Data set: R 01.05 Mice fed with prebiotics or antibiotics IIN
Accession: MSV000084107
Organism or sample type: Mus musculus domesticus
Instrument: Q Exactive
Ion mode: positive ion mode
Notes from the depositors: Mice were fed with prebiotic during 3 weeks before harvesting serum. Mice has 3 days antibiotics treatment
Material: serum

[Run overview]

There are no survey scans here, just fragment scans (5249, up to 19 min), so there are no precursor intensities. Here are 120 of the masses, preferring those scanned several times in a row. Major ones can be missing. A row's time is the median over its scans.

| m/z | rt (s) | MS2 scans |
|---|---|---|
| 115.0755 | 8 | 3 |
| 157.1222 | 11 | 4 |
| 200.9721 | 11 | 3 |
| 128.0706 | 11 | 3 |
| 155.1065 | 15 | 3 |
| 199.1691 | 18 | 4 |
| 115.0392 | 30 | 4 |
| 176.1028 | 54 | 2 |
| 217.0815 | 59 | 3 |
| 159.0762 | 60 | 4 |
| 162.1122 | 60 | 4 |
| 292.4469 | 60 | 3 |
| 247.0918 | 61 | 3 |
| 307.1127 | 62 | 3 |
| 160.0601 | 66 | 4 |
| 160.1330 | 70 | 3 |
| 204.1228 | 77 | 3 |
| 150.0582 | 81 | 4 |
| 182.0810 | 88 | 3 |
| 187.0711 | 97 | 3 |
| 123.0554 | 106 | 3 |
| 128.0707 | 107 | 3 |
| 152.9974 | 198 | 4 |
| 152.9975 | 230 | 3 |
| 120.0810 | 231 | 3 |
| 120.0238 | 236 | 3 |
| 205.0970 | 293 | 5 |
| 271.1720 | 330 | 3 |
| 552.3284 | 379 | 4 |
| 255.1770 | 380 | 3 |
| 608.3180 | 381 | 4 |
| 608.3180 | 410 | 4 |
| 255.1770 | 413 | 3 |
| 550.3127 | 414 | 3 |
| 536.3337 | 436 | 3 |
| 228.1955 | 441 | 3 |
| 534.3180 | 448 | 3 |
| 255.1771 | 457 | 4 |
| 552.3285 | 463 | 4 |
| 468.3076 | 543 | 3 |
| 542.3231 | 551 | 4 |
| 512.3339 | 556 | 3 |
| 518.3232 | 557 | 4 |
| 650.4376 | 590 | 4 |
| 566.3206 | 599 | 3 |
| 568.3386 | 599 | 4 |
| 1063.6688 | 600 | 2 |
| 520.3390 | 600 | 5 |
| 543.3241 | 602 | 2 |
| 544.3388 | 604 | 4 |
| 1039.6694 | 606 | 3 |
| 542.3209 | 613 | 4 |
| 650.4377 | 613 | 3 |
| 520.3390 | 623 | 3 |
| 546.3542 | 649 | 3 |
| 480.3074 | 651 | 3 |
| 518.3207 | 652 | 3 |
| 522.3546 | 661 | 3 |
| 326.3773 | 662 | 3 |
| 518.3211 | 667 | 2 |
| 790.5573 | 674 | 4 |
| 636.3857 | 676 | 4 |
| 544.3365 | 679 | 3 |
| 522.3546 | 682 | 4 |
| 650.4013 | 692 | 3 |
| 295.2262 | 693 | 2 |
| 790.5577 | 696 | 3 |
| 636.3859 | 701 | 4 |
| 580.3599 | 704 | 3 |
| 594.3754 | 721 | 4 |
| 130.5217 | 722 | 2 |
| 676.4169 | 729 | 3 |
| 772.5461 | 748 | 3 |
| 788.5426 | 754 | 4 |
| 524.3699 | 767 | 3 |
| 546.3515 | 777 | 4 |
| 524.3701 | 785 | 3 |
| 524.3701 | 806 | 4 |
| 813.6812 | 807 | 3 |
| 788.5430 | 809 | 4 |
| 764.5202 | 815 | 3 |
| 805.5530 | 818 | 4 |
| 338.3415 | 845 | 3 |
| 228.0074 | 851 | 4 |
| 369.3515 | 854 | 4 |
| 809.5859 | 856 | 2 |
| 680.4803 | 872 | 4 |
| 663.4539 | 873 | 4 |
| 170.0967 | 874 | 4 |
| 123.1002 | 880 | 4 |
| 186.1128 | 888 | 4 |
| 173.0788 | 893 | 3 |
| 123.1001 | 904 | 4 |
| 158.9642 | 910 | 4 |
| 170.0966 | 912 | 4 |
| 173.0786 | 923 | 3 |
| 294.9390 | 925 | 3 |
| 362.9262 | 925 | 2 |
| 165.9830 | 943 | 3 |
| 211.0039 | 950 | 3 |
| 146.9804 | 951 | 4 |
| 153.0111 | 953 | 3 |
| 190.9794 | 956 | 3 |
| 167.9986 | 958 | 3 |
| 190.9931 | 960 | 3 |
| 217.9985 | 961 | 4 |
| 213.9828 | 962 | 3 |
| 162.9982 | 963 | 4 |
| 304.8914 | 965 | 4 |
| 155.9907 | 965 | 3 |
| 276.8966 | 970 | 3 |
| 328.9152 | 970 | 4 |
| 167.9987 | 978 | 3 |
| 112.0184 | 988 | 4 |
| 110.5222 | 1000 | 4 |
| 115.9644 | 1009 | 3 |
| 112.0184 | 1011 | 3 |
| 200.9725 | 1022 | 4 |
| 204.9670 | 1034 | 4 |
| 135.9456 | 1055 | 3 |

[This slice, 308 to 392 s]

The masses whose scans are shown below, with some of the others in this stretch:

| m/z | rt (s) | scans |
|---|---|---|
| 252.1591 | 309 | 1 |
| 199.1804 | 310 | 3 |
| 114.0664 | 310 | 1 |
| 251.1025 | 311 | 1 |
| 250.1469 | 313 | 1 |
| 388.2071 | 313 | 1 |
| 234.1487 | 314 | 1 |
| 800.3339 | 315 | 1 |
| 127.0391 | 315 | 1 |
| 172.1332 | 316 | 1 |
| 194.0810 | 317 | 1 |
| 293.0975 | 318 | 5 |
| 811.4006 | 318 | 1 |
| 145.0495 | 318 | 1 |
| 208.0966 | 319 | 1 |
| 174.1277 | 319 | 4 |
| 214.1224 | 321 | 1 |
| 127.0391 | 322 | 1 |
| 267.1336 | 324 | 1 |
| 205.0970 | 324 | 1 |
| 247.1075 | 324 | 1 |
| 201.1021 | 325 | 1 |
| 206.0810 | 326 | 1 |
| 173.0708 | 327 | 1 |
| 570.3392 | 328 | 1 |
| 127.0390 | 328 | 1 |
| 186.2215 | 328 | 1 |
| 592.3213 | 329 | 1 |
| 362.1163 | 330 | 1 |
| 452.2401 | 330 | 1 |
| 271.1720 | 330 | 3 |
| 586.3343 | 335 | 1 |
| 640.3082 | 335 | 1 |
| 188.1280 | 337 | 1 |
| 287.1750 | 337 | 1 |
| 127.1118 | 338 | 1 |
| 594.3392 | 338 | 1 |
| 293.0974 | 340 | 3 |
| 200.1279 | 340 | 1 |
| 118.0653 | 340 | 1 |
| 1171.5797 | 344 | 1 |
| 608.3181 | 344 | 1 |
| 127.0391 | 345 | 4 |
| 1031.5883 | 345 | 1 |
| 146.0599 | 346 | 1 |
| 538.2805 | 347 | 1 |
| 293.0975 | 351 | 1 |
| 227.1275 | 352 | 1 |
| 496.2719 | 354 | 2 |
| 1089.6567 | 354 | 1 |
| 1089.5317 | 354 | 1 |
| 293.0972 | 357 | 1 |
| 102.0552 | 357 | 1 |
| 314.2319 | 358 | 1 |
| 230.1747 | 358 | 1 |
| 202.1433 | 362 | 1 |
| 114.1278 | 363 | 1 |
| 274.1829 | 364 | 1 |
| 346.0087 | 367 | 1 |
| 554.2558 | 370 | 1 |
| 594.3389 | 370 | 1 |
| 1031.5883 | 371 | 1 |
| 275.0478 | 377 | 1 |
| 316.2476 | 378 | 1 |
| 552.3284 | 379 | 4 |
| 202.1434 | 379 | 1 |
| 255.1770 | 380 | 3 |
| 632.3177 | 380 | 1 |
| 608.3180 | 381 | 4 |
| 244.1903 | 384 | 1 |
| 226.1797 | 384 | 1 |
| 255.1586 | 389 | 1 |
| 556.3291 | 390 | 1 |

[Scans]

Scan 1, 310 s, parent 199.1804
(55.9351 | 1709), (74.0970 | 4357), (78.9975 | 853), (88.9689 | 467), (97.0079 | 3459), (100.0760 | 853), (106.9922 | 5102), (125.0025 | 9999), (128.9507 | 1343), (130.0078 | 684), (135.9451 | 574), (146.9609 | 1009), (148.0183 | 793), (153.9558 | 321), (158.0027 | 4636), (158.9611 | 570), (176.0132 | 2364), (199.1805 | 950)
Best ion formula, uncertain: C11H23N2O+. A better scan would help confirm this. Some main peaks are unassigned, so the spectrum may be mixed.

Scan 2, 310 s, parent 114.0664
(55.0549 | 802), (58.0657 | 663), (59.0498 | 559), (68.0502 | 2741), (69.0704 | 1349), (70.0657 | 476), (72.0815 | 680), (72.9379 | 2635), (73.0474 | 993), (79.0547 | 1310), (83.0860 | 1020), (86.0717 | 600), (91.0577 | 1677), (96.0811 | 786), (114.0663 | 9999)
Best ion formula, uncertain: C4H8N3O+. A better scan would help confirm this.

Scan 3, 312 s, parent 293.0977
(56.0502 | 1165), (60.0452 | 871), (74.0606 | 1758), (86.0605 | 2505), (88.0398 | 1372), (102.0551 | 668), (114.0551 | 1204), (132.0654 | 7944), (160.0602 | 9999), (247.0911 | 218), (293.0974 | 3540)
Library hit: EDTA; C10H16N2O8; [M+H]+; O=C(O)CN(CCN(CC(=O)O)CC(=O)O)CC(=O)O.
Annotated peaks:
56.0502: C3H6N+
60.0452: C2H6NO+
74.0606: C3H8NO+
86.0605: C4H8NO+
88.0398: C3H6NO2+
102.0551: C4H8NO2+
114.0551: C5H8NO2+
132.0654: C5H10NO3+
160.0602: C6H10NO4+ (*CCN(CC(=O)O)CC(=O)O)
293.0974: precursor

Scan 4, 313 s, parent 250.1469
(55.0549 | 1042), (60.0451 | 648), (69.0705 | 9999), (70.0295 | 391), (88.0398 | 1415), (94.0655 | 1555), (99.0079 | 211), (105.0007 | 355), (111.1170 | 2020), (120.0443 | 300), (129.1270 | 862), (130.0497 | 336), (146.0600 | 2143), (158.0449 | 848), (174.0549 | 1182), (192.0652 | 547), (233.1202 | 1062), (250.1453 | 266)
Best ion formula, uncertain: C11H24NO3S+. Estimated probability 0.59.
Annotated peaks:
55.0549: C4H7+
60.0451: C2H6NO+
69.0705: C5H9+
88.0398: C3H6NO2+
94.0655: C6H8N+
111.1170: C8H15+
129.1270: C8H17O+
250.1453: precursor
Structure candidates for C11H23NO3S [M+H]+, most likely first:
2-amino-3-(8-hydroxyoctylsulfanyl)propanoic acid, NC(CSCCCCCCCCO)C(=O)O 0.38
something else 0.62

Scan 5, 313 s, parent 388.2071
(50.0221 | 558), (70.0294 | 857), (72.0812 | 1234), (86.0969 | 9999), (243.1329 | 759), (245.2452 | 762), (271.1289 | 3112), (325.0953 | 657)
Ranked ion formulas (unconfirmed): C17H30N3O7+ 0.47. By mass alone: 86.0969 C5H12N+, 72.0812 C4H10N+, 70.0294 C3H4NO+. Possible markers: 86.0969 (leucine or isoleucine immonium).

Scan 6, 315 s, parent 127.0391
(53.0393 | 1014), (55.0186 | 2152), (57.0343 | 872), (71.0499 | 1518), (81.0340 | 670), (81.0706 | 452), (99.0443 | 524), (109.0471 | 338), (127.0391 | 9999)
Composition C6H7O3+; not identified further. Estimated probability 1.00. Likely class: Pyrans.
Annotated peaks:
53.0393: C4H5+ loss of C2H2O3
55.0186: C3H3O+ loss of C3H4O2
57.0343: C3H5O+ loss of C3H2O2
71.0499: C4H7O+ loss of C2O2
81.0340: C5H5O+ loss of CH2O2
99.0443: C5H7O2+ loss of CO
127.0391: precursor

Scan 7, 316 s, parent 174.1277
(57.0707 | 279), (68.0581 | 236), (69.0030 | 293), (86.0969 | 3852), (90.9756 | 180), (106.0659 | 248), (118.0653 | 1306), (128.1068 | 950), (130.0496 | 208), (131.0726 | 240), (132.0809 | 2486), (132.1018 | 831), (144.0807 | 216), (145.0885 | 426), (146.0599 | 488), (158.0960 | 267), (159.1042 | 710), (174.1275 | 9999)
Composition C12H16N+; not identified further. Estimated probability 1.00.
Annotated peaks:
57.0707: C4H9+
86.0969: C5H12N+ loss of C7H4
106.0659: C7H8N+ loss of C5H8
118.0653: C8H8N+ loss of C4H8
132.0809: C9H10N+ loss of C3H6
144.0807: C10H10N+ loss of C2H6
145.0885: C10H11N+•
158.0960: C11H12N+ loss of CH4
159.1042: C11H13N+•
174.1275: precursor
Structure candidates for C12H15N [M+H]+, most likely first:
2,2,4-Trimethyl-1,2-dihydroquinoline, CC1=CC(C)(C)Nc2ccccc21 0.35
something else 0.65

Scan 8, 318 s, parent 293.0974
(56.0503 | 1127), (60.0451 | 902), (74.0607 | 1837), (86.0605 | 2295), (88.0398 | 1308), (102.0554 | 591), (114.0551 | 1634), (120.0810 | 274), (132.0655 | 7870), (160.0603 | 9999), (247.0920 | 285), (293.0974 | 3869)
C10H16N2O8, seen as [M+H]+. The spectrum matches EDTA, O=C(O)CN(CCN(CC(=O)O)CC(=O)O)CC(=O)O (MSI level 2). Compound class: Carboxylic acids and derivatives.
Annotated peaks:
56.0503: C3H6N+
60.0451: C2H6NO+
74.0607: C3H8NO+
86.0605: C4H8NO+
88.0398: C3H6NO2+
102.0554: C4H8NO2+
114.0551: C5H8NO2+
132.0655: C5H10NO3+
160.0603: C6H10NO4+ (*CCN(CC(=O)O)CC(=O)O)
293.0974: precursor

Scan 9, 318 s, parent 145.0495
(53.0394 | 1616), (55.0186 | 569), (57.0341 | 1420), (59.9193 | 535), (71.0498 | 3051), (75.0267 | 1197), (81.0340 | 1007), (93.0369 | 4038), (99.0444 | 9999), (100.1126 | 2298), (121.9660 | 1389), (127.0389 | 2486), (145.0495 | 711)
Composition C6H9O4+; not identified further. Estimated probability 1.00.
Annotated peaks:
53.0394: C4H5+ loss of C2H4O4
55.0186: C3H3O+ loss of C3H6O3
57.0341: C3H5O+ loss of C3H4O3
71.0498: C4H7O+ loss of C2H2O3
81.0340: C5H5O+ loss of CH2O2 + H2O
99.0444: C5H7O2+ loss of CH2O2
127.0389: C6H7O3+ loss of H2O
145.0495: precursor

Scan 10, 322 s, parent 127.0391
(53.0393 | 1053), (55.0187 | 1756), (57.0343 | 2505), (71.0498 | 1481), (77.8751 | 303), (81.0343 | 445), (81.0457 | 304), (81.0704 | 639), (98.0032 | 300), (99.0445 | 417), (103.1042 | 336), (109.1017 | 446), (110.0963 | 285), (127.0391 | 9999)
Composition C6H7O3+; not identified further. Estimated probability 1.00. Likely class: Pyrans.
Annotated peaks:
53.0393: C4H5+ loss of C2H2O3
55.0187: C3H3O+ loss of C3H4O2
57.0343: C3H5O+ loss of C3H2O2
71.0498: C4H7O+ loss of C2O2
81.0343: C5H5O+ loss of CH2O2
99.0445: C5H7O2+ loss of CO
127.0391: precursor

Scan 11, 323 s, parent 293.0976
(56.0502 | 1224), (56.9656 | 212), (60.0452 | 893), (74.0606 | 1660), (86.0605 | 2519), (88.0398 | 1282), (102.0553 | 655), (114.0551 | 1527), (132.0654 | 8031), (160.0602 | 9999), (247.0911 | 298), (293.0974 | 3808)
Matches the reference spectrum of EDTA. Formula C10H16N2O8, ion [M+H]+, structure O=C(O)CN(CCN(CC(=O)O)CC(=O)O)CC(=O)O. (Carboxylic acids and derivatives).
Annotated peaks:
56.0502: C3H6N+
60.0452: C2H6NO+
74.0606: C3H8NO+
86.0605: C4H8NO+
88.0398: C3H6NO2+
102.0553: C4H8NO2+
114.0551: C5H8NO2+
132.0654: C5H10NO3+
160.0602: C6H10NO4+ (*CCN(CC(=O)O)CC(=O)O)
293.0974: precursor

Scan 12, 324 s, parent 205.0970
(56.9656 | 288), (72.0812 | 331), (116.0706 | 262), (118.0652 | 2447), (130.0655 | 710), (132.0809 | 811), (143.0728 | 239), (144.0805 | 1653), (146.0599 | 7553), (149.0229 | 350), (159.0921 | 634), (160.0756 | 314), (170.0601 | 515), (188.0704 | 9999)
Tryptophan, C11H12N2O2, [M+H]+, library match (level 2). SMILES NC(Cc1c[nH]c2ccccc12)C(=O)O Could also be O=C(O)CNCc1c[nH]c2ccccc12. Belongs to Organoheterocyclic compounds / Indoles and derivatives.
Annotated peaks:
118.0652: C8H8N+ loss of C3H5NO2
130.0655: C9H8N+ loss of C2H5NO2
132.0809: C9H10N+ loss of C2H3NO2
144.0805: C10H10N+ loss of CH3NO2
146.0599: C9H8NO+ loss of C2H5NO
159.0921: C10H11N2+ loss of CH2O2
160.0756: C10H10NO+ loss of CH3NO
170.0601: C11H8NO+ loss of H2O + NH3
188.0704: C11H10NO2+ loss of NH3

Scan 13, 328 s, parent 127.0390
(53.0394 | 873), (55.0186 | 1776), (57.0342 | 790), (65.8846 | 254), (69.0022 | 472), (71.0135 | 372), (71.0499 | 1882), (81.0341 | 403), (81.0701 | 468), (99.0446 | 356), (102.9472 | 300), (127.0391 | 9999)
Composition C6H7O3+; not identified further. Estimated probability 1.00.
Annotated peaks:
53.0394: C4H5+ loss of C2H2O3
55.0186: C3H3O+ loss of C3H4O2
57.0342: C3H5O+ loss of C3H2O2
71.0135: C3H3O2+ loss of C3H4O
71.0499: C4H7O+ loss of C2O2
81.0341: C5H5O+ loss of CH2O2
99.0446: C5H7O2+ loss of CO
127.0391: precursor

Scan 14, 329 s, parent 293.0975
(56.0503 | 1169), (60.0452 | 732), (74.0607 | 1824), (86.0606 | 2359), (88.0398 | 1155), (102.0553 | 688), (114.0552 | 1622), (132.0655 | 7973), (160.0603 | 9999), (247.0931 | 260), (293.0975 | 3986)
Level 2: EDTA | C10H16N2O8 | [M+H]+ | O=C(O)CN(CCN(CC(=O)O)CC(=O)O)CC(=O)O Stereochemistry is not determined. (Organic acids and derivatives > Carboxylic acids and derivatives).
Annotated peaks:
56.0503: C3H6N+
60.0452: C2H6NO+
74.0607: C3H8NO+
86.0606: C4H8NO+
88.0398: C3H6NO2+
102.0553: C4H8NO2+
114.0552: C5H8NO2+
132.0655: C5H10NO3+
160.0603: C6H10NO4+ (*CCN(CC(=O)O)CC(=O)O)
247.0931: C9H15N2O6+ loss of CH2O2
293.0975: precursor

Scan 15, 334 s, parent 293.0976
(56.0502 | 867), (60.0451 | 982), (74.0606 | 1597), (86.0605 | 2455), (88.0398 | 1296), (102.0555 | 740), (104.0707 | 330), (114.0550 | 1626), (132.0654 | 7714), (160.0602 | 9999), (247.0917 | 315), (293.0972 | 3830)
Putatively EDTA (C10H16N2O8, [M+H]+): O=C(O)CN(CCN(CC(=O)O)CC(=O)O)CC(=O)O. Belongs to Organic acids and derivatives / Carboxylic acids and derivatives.
Annotated peaks:
56.0502: C3H6N+
60.0451: C2H6NO+
74.0606: C3H8NO+
86.0605: C4H8NO+
88.0398: C3H6NO2+
102.0555: C4H8NO2+
104.0707: C4H10NO2+
114.0550: C5H8NO2+
132.0654: C5H10NO3+
160.0602: C6H10NO4+ (*CCN(CC(=O)O)CC(=O)O)
293.0972: precursor

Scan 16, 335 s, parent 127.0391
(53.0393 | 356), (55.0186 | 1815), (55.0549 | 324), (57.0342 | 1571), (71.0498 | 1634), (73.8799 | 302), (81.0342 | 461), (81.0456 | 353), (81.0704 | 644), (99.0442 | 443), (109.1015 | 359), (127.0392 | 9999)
Composition C6H7O3+; not identified further. Estimated probability 1.00.
Annotated peaks:
53.0393: C4H5+ loss of C2H2O3
55.0186: C3H3O+ loss of C3H4O2
55.0549: C4H7+ loss of C2O3
57.0342: C3H5O+ loss of C3H2O2
71.0498: C4H7O+ loss of C2O2
81.0342: C5H5O+ loss of CH2O2
99.0442: C5H7O2+ loss of CO
127.0392: precursor

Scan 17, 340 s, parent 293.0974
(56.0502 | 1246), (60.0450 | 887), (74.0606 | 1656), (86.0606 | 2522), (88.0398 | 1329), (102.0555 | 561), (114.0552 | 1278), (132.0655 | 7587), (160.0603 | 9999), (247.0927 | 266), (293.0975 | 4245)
Neutral formula C10H16N2O8 ([M+H]+); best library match EDTA, SMILES O=C(O)CN(CCN(CC(=O)O)CC(=O)O)CC(=O)O. Isomers are not excluded. Belongs to Carboxylic acids and derivatives.
Annotated peaks:
56.0502: C3H6N+
60.0450: C2H6NO+
74.0606: C3H8NO+
86.0606: C4H8NO+
88.0398: C3H6NO2+
102.0555: C4H8NO2+
114.0552: C5H8NO2+
132.0655: C5H10NO3+
160.0603: C6H10NO4+ (*CCN(CC(=O)O)CC(=O)O)
247.0927: C9H15N2O6+ loss of CH2O2
293.0975: precursor

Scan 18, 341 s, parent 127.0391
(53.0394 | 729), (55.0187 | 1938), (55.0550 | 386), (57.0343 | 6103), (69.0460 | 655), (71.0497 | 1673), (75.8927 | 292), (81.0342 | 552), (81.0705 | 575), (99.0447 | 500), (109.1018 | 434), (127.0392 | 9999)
Composition C6H7O3+; not identified further. Estimated probability 1.00. Likely class: Pyrans.
Annotated peaks:
53.0394: C4H5+ loss of C2H2O3
55.0187: C3H3O+ loss of C3H4O2
55.0550: C4H7+ loss of C2O3
57.0343: C3H5O+ loss of C3H2O2
71.0497: C4H7O+ loss of C2O2
81.0342: C5H5O+ loss of CH2O2
99.0447: C5H7O2+ loss of CO
127.0392: precursor

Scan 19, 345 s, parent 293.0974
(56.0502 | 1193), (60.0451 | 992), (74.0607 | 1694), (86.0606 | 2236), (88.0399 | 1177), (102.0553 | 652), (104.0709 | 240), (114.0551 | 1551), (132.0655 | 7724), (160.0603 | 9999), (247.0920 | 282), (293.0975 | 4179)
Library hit: EDTA; C10H16N2O8; [M+H]+; O=C(O)CN(CCN(CC(=O)O)CC(=O)O)CC(=O)O. Class: Organic acids and derivatives > Carboxylic acids and derivatives.
Annotated peaks:
56.0502: C3H6N+
60.0451: C2H6NO+
74.0607: C3H8NO+
86.0606: C4H8NO+
88.0399: C3H6NO2+
102.0553: C4H8NO2+
104.0709: C4H10NO2+
114.0551: C5H8NO2+
132.0655: C5H10NO3+
160.0603: C6H10NO4+ (*CCN(CC(=O)O)CC(=O)O)
293.0975: precursor

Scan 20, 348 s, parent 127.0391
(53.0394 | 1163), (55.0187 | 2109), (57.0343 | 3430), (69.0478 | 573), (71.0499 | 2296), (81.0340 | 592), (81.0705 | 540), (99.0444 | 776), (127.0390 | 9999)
Composition C6H7O3+; not identified further. Estimated probability 1.00. Likely class: Pyrans.
Annotated peaks:
53.0394: C4H5+ loss of C2H2O3
55.0187: C3H3O+ loss of C3H4O2
57.0343: C3H5O+ loss of C3H2O2
71.0499: C4H7O+ loss of C2O2
81.0340: C5H5O+ loss of CH2O2
99.0444: C5H7O2+ loss of CO
127.0390: precursor

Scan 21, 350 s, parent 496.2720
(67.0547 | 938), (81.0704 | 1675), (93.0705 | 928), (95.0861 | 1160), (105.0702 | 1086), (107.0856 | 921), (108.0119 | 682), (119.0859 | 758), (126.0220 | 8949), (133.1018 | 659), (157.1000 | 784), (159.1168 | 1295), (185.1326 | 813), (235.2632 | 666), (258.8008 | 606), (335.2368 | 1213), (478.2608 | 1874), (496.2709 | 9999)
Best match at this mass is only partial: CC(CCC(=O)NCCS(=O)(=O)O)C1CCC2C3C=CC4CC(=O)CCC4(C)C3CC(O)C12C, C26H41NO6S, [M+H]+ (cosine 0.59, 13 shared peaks). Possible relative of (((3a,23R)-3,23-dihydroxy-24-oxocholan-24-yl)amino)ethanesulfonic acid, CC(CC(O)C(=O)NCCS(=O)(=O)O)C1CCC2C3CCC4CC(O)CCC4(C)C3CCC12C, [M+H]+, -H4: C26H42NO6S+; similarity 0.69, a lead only. Ranked ion formulas (unconfirmed): C26H42NO6S+ 0.86. Under C26H42NO6S+: assigned product ions: 335.2368 C24H31O+, 185.1326 C14H17+, 159.1168 C12H15+, 133.1018 C10H13+, 126.0220 C2H8NO3S+, 119.0859 C9H11+, 108.0119 C2H6NO2S+, 107.0856 C8H11+, 105.0702 C8H9+, 95.0861 C7H11+, 93.0705 C7H9+, 81.0704 C6H9+, 67.0547 C5H7+.

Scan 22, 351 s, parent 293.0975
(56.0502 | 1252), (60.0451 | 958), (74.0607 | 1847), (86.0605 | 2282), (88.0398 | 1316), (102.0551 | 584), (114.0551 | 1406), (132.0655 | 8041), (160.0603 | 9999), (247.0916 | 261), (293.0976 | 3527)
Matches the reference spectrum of EDTA. Formula C10H16N2O8, ion [M+H]+, structure O=C(O)CN(CCN(CC(=O)O)CC(=O)O)CC(=O)O.
Annotated peaks:
56.0502: C3H6N+
60.0451: C2H6NO+
74.0607: C3H8NO+
86.0605: C4H8NO+
88.0398: C3H6NO2+
102.0551: C4H8NO2+
114.0551: C5H8NO2+
132.0655: C5H10NO3+
160.0603: C6H10NO4+ (*CCN(CC(=O)O)CC(=O)O)
293.0976: precursor

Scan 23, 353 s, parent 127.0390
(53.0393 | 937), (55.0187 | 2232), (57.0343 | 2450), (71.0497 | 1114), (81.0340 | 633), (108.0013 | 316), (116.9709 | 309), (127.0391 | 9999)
Composition C6H7O3+; not identified further. Estimated probability 1.00. Likely class: Pyrans.
Annotated peaks:
53.0393: C4H5+ loss of C2H2O3
55.0187: C3H3O+ loss of C3H4O2
57.0343: C3H5O+ loss of C3H2O2
71.0497: C4H7O+ loss of C2O2
81.0340: C5H5O+ loss of CH2O2
127.0391: precursor

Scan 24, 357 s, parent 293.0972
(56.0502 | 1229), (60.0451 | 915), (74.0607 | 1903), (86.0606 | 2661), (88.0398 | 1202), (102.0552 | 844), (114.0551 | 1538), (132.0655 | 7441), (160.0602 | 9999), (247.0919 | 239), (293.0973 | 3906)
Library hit: EDTA; C10H16N2O8; [M+H]+; O=C(O)CN(CCN(CC(=O)O)CC(=O)O)CC(=O)O.
Annotated peaks:
56.0502: C3H6N+
60.0451: C2H6NO+
74.0607: C3H8NO+
86.0606: C4H8NO+
88.0398: C3H6NO2+
102.0552: C4H8NO2+
114.0551: C5H8NO2+
132.0655: C5H10NO3+
160.0602: C6H10NO4+ (*CCN(CC(=O)O)CC(=O)O)
293.0973: precursor

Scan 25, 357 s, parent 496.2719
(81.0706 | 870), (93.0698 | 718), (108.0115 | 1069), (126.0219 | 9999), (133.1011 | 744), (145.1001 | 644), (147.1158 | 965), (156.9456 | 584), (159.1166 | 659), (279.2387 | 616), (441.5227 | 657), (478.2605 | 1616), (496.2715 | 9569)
Composition C26H42NO6S+; not identified further. Estimated probability 0.96.
Annotated peaks:
81.0706: C6H9+
93.0698: C7H9+
108.0115: C2H6NO2S+
126.0219: C2H8NO3S+
133.1011: C10H13+
159.1166: C12H15+
496.2715: precursor
Structure candidates for C26H43NO7S [M+H-H2O]+, most likely first:
7-oxo-taurodeoxycholate, CC(CCC(=O)NCCS(=O)(=O)O)C1CCC2C3C(=O)CC4CC(O)CCC4(C)C3CC(O)C12C 0.10
something else 0.90

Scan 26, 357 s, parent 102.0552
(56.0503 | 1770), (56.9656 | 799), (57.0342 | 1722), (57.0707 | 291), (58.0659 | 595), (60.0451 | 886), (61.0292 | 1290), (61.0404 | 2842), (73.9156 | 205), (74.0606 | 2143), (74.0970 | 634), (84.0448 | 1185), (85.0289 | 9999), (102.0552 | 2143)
Composition C4H8NO2+; not identified further. Estimated probability 0.92.
Annotated peaks:
56.0503: C3H6N+ loss of CH2O2
57.0342: C3H5O+ loss of CH3NO
58.0659: C3H8N+ loss of CO2
60.0451: C2H6NO+ loss of C2H2O
61.0292: C2H5O2+ loss of C2H3N
74.0606: C3H8NO+ loss of CO
84.0448: C4H6NO+ loss of H2O
85.0289: C4H5O2+ loss of NH3
102.0552: precursor

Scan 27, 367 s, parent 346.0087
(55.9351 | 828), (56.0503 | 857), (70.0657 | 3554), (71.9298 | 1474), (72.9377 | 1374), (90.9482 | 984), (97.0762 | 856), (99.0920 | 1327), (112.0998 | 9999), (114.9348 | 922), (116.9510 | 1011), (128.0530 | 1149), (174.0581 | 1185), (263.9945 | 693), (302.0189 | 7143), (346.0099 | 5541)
Probably not a sample metabolite as such: iron adduct ion, FeC10H14N2O8+. Estimated probability 0.67.

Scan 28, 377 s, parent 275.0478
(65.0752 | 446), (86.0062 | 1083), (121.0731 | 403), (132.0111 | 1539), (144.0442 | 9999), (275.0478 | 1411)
C13H11N2O3S+; most likely C13H10N2O3S as [M+H]+. No structure assigned. Estimated probability 0.98.
Annotated peaks:
86.0062: C3H4NS+
132.0111: C4H6NO2S+
144.0442: C9H6NO+
275.0478: precursor
Structure candidates for C13H10N2O3S [M+H]+, most likely first:
Indolokine A4, O=C(C1=NC(C(=O)O)CS1)c1c[nH]c2ccccc12 0.49
something else 0.51

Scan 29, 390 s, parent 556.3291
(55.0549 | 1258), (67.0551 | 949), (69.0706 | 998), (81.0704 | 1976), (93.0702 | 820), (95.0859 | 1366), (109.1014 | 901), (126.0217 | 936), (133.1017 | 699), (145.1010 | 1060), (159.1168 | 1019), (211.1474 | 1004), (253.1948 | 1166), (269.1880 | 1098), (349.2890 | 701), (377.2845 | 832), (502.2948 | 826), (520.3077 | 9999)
By mass alone: 159.1168 C12H15+, 145.1010 C11H13+, 133.1017 C10H13+, 109.1014 C8H13+, 95.0859 C7H11+, 93.0702 C7H9+, 81.0704 C6H9+, 69.0706 C5H9+, 67.0551 C5H7+, 55.0549 C4H7+.

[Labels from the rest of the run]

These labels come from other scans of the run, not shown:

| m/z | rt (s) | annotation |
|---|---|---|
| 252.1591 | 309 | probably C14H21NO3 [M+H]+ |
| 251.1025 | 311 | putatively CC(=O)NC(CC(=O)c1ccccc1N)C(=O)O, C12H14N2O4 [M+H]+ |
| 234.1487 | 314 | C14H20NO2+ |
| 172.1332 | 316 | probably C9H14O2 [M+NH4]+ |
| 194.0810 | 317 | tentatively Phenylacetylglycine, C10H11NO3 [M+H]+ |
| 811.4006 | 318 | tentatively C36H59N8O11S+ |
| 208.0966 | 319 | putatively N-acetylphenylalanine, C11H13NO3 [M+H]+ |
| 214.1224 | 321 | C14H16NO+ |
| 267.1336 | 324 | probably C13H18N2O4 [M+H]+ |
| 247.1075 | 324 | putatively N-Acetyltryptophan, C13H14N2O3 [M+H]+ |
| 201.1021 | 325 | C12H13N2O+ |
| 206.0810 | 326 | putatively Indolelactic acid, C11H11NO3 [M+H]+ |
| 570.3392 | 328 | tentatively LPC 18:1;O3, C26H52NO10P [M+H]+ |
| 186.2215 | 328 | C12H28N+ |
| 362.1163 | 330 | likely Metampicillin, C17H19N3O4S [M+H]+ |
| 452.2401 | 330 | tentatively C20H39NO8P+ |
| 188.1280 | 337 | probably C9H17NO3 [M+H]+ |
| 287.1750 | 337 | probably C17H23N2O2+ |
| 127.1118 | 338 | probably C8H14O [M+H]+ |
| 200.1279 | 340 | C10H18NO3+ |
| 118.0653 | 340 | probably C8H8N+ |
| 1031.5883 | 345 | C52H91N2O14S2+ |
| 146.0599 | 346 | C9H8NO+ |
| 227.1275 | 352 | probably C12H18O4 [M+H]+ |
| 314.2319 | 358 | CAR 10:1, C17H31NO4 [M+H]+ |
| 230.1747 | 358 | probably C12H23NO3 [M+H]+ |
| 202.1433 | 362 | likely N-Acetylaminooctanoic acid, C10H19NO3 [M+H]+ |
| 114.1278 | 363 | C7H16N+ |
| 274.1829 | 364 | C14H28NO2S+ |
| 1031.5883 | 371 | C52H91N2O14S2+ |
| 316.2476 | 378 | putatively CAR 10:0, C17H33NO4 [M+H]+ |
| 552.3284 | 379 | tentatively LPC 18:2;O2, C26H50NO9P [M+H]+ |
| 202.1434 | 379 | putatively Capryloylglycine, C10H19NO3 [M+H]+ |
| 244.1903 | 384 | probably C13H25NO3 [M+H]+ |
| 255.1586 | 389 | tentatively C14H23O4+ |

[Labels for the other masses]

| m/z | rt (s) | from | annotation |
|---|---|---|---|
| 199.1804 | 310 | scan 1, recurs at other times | tentatively C11H23N2O+ (the spectrum may be mixed) (perhaps background, or a peak's tail) |
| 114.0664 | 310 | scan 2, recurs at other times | tentatively C4H8N3O+ (perhaps background, or a peak's tail) |
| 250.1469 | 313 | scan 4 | tentatively C11H24NO3S+ |
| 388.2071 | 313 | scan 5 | unassigned |
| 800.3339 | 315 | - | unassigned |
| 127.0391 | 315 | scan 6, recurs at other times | C6H7O3+ (perhaps background, or a peak's tail) |
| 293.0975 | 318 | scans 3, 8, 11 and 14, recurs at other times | putatively EDTA, C10H16N2O8 [M+H]+, usually a lab contaminant (perhaps background, or a peak's tail) |
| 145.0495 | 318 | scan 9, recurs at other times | C6H9O4+ (perhaps background, or a peak's tail) |
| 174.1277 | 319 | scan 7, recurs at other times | C12H16N+ (perhaps background, or a peak's tail) |
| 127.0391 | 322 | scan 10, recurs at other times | C6H7O3+ (perhaps background, or a peak's tail) |
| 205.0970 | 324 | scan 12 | putatively Tryptophan or an isomer, C11H12N2O2 [M+H]+ |
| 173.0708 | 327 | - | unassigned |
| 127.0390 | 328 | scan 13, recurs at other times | C6H7O3+ (perhaps background, or a peak's tail) |
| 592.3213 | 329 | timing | probably [M+Na]+ of the molecule that gives 570.3392 (tentatively LPC 18:1;O3) |
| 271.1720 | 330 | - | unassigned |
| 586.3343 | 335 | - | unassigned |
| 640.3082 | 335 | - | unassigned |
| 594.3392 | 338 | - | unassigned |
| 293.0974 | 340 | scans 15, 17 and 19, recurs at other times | putatively EDTA, C10H16N2O8 [M+H]+, usually a lab contaminant (perhaps background, or a peak's tail) |
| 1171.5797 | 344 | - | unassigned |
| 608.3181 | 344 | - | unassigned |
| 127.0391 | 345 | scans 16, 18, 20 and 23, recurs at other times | C6H7O3+ (perhaps background, or a peak's tail) |
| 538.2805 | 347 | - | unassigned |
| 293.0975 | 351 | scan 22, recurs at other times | putatively EDTA, C10H16N2O8 [M+H]+, usually a lab contaminant (perhaps background, or a peak's tail) |
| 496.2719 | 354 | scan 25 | C26H42NO6S+ |
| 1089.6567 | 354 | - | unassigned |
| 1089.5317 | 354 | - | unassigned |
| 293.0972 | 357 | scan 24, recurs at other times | putatively EDTA, C10H16N2O8 [M+H]+, usually a lab contaminant (perhaps background, or a peak's tail) |
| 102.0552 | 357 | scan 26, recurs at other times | C4H8NO2+ (perhaps background, or a peak's tail) |
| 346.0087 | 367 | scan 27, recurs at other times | probably an iron adduct ion (perhaps background, or a peak's tail) |
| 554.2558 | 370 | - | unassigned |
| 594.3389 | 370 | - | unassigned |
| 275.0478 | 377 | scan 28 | probably C13H10N2O3S [M+H]+ |
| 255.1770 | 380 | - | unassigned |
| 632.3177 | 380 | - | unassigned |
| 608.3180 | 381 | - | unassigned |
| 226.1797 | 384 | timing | probably [M+H-H2O]+ of the molecule that gives 244.1903 (C13H25NO3) |
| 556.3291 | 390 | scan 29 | unassigned |

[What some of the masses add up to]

- At 328 s, 2 masses probably come from one molecule, tentatively LPC 18:1;O3 (C26H52NO10P): 570.3392 [M+H]+ and 592.3213 [M+Na]+.
- At 384 s, 2 masses probably come from one molecule, C13H25NO3: 244.1903 [M+H]+ and 226.1797 [M+H-H2O]+.